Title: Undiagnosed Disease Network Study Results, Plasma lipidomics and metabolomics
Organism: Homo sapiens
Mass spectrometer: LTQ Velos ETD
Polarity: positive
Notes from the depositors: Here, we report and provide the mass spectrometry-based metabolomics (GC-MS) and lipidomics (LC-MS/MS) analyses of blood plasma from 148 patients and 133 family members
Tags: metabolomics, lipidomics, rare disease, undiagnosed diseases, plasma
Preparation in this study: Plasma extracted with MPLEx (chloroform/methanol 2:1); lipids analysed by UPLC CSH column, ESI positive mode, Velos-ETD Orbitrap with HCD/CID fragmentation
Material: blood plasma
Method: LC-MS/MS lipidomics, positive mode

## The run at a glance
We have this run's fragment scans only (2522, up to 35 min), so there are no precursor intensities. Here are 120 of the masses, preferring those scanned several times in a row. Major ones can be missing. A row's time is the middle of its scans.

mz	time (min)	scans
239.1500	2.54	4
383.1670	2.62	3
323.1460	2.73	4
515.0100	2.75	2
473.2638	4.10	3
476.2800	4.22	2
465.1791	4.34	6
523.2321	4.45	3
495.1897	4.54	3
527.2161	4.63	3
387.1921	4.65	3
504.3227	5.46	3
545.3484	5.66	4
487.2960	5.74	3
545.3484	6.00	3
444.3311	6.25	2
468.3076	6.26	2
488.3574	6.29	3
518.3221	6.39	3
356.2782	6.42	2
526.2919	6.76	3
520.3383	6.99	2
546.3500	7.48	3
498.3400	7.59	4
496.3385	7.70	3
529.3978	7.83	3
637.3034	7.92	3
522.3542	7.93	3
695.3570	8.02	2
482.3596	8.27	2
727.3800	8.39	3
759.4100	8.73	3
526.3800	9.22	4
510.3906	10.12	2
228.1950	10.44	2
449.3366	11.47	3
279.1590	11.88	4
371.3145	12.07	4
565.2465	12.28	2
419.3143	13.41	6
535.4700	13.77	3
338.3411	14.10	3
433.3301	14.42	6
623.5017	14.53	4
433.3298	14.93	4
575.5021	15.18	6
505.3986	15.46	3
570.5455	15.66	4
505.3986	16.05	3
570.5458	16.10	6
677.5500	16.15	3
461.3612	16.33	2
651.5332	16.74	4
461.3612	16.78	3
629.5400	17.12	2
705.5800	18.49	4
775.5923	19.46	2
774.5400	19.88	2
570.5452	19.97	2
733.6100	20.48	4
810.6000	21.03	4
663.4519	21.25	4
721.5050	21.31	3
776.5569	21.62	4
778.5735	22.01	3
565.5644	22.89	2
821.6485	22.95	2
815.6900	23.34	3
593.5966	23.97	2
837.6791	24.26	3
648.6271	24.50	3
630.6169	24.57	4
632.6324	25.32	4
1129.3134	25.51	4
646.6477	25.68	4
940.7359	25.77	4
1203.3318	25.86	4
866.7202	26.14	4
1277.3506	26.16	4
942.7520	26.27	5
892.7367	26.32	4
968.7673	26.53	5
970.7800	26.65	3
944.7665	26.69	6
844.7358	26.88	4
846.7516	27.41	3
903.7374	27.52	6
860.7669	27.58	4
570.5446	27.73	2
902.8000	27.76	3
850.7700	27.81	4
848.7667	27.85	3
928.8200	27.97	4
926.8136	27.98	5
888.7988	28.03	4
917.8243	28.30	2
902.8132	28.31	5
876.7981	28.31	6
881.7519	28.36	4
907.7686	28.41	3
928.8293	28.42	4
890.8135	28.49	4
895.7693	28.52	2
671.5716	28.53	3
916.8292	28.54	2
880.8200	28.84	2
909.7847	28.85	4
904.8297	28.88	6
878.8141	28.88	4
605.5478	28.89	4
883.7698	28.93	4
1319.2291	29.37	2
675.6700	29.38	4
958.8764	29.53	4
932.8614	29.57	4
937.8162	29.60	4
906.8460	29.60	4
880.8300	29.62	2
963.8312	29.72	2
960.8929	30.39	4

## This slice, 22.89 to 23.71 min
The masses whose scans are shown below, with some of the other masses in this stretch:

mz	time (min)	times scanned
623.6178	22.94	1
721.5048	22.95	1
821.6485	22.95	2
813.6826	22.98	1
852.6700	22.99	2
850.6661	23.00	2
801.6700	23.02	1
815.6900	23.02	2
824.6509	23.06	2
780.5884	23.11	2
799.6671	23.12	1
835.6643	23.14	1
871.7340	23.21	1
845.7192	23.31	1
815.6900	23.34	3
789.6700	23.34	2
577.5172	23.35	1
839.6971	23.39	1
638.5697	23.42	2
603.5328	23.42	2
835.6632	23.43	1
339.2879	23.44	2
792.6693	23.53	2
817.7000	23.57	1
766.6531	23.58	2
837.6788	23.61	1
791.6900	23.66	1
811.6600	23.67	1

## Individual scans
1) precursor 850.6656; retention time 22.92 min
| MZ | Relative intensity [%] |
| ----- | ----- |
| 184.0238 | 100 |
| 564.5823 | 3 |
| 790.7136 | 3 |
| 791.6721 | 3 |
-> Tentative composition C50H93NO7P+. This scan alone may not settle the call.

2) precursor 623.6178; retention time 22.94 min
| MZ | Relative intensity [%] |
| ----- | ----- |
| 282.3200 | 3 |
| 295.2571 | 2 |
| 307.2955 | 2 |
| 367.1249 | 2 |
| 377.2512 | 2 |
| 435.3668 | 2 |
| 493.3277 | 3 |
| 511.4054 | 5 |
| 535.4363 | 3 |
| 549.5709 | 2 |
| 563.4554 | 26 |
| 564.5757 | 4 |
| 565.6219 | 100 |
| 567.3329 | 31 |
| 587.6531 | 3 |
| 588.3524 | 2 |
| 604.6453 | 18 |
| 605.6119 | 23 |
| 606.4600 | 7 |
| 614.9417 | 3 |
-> Likely inorganic or metal-containing ion. This scan alone may not settle the call. Confidence 0.78.

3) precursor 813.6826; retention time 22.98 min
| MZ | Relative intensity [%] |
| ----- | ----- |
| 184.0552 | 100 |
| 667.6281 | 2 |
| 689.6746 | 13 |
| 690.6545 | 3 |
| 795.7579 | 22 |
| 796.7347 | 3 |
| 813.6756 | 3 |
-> Tentative composition C47H94N2O6P+. This scan alone may not settle the call. Some main peaks are unassigned, so the spectrum may be mixed.

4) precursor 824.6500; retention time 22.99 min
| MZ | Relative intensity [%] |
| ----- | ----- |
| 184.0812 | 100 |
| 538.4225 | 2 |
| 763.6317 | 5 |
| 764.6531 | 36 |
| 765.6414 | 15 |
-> Tentative composition C48H91NO7P+.

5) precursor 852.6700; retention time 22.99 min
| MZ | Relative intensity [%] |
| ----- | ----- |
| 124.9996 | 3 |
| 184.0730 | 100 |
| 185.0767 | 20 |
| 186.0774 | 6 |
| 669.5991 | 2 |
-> Probably PC O-42:5, C50H92NO7P, as [M+H]+. What was isolated is the M+2 isotope of that ion. Confidence 0.72.

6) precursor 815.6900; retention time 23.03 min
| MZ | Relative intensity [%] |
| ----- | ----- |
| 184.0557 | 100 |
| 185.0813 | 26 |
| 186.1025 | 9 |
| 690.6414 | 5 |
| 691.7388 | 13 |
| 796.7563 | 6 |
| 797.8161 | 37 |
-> Tentative composition C47H94N2O6P+. What was isolated is the M+2 isotope of that ion.

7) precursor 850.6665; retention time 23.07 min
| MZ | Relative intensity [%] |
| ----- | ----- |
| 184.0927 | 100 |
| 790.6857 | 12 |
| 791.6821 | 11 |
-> Composition C50H93NO7P+; not identified further. This scan alone may not settle the call.

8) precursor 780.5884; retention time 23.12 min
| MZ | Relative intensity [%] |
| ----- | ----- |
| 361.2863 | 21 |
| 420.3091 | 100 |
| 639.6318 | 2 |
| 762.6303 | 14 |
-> A weak lead: PE 40:3, C45H84NO8P, [M+H-H2O]+. This scan alone may not settle the call. Confidence 0.66.
Annotated peaks:
  361.2863: C20H42O3P+
  420.3091: C25H42NO4+

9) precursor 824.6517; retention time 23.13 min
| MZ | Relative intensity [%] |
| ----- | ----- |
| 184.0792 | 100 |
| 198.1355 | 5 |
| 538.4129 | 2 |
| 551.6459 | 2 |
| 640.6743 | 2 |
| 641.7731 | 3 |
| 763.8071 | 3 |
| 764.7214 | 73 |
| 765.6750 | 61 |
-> Composition C48H91NO7P+; not identified further. This scan alone may not settle the call. Some main peaks are unassigned, so the spectrum may be mixed.

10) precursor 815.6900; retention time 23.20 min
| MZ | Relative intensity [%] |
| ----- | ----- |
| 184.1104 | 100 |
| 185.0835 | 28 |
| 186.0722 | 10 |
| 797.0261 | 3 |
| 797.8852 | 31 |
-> Tentative composition C47H94N2O6P+. What was isolated is the M+2 isotope of that ion.

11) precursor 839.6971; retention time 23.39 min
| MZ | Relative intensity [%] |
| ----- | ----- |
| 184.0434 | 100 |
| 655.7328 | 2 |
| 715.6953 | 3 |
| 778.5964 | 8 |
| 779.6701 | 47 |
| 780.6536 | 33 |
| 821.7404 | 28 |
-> Tentative composition C49H96N2O6P+. This scan alone may not settle the call.

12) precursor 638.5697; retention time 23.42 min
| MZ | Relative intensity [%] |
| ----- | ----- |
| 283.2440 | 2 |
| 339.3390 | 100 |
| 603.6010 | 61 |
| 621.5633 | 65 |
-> Composition C39H76NO5+; not identified further. This scan alone may not settle the call. Some main peaks are unassigned, so the spectrum may be mixed.

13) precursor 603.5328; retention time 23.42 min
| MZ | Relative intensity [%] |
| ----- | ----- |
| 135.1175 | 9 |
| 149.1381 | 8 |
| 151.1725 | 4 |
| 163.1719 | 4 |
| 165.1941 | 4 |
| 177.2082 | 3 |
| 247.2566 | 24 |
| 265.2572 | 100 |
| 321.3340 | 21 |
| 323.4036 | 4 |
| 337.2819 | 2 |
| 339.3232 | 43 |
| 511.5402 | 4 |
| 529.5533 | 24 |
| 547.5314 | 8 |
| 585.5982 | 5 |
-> Composition C39H71O4+; not identified further. This scan alone may not settle the call.

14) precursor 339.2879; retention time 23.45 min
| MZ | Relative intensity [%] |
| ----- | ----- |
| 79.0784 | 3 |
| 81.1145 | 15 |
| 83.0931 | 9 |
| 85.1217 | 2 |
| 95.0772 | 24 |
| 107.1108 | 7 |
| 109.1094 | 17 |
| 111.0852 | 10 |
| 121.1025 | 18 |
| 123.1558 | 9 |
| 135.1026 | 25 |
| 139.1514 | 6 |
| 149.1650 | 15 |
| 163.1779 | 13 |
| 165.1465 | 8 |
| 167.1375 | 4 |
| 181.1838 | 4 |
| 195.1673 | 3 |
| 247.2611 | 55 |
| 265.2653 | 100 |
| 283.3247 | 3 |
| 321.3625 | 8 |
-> Composition C21H39O3+; not identified further. This scan alone may not settle the call.

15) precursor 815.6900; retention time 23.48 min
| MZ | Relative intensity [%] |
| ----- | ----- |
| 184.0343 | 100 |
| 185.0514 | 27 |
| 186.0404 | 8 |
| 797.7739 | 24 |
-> Tentative composition C47H94N2O6P+. What was isolated is the M+2 isotope of that ion.

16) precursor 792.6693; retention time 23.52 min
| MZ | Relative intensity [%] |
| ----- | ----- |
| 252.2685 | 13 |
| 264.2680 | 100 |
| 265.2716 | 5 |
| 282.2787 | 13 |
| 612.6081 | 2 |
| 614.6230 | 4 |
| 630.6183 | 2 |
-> Probably HexCer 42:2;O2, C48H91NO8, as [M+H-H2O]+. Confidence 0.82.
Annotated peaks:
  252.2685: C17H34N+
  264.2680: C18H34N+
  282.2787: C18H36NO+
  614.6230: C42H80NO+

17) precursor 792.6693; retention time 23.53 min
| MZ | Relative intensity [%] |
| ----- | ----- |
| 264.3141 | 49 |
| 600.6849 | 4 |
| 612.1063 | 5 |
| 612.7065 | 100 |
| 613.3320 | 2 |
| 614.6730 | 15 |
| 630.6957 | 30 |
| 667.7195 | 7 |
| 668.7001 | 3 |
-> Composition C48H90NO7+; not identified further. This scan alone may not settle the call. Some main peaks are unassigned, so the spectrum may be mixed.

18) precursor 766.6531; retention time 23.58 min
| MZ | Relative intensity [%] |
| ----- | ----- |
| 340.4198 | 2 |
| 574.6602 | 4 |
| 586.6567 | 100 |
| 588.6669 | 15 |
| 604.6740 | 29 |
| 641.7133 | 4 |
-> Composition C46H88NO7+; not identified further. This scan alone may not settle the call.

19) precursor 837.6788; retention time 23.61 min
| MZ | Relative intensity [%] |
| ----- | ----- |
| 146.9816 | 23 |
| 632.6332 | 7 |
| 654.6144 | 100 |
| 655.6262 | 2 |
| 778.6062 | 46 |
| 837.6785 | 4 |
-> Probably SM 42:1;O2, C47H95N2O6P, as [M+Na]+. Confidence 0.83.
Annotated peaks:
  146.9816: C2H5NaO4P+
  632.6332: C42H82NO2+
  778.6062: C44H86NNaO6P+ loss of C3H9N
  837.6785: C47H95N2NaO6P+ (precursor)

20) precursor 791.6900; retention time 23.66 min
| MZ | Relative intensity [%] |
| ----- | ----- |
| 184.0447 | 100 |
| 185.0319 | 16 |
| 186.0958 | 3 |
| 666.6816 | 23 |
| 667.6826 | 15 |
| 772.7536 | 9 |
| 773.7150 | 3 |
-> Tentative composition C45H94N2O6P+. What was isolated is the M+2 isotope of that ion.

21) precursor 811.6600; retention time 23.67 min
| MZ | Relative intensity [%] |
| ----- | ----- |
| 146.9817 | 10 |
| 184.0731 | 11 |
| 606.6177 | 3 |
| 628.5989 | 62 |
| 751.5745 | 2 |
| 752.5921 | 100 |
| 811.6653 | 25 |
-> Probably SM 40:0;O2, C45H93N2O6P, as [M+Na]+. Confidence 0.77.
Annotated peaks:
  146.9817: C2H5NaO4P+
  752.5921: C42H84NNaO6P+ loss of C3H9N
  811.6653: C45H93N2NaO6P+ (precursor)

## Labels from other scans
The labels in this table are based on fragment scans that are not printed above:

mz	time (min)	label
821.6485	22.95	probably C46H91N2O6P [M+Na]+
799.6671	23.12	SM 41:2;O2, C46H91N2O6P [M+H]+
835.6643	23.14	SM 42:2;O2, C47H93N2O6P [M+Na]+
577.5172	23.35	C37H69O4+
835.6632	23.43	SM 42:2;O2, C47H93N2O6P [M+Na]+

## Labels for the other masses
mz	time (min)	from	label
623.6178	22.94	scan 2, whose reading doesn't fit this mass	unassigned
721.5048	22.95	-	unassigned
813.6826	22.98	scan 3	tentatively C47H94N2O6P+ (the spectrum may be mixed)
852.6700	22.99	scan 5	perhaps an isotope peak of C50H93NO7P+
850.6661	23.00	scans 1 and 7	tentatively C50H93NO7P+
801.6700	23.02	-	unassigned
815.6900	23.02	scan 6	perhaps an isotope peak of C47H94N2O6P+
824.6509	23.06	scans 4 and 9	tentatively C48H91NO7P+
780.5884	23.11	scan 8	tentatively PE 40:3, C45H84NO8P [M+H-H2O]+
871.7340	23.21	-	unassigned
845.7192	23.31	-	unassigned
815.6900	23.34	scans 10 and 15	perhaps an isotope peak of C47H94N2O6P+
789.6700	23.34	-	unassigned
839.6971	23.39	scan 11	tentatively C49H96N2O6P+
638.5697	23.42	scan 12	probably C39H76NO5+ (the spectrum may be mixed)
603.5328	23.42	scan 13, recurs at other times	probably C39H71O4+ (perhaps background, or a peak's tail)
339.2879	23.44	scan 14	probably C21H39O3+
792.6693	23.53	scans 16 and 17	likely HexCer 42:2;O2, C48H91NO8 [M+H-H2O]+
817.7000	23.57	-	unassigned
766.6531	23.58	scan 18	probably C46H88NO7+
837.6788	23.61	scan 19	likely SM 42:1;O2, C47H95N2O6P [M+Na]+
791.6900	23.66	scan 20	perhaps an isotope peak of C45H94N2O6P+
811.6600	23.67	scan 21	likely SM 40:0;O2, C45H93N2O6P [M+Na]+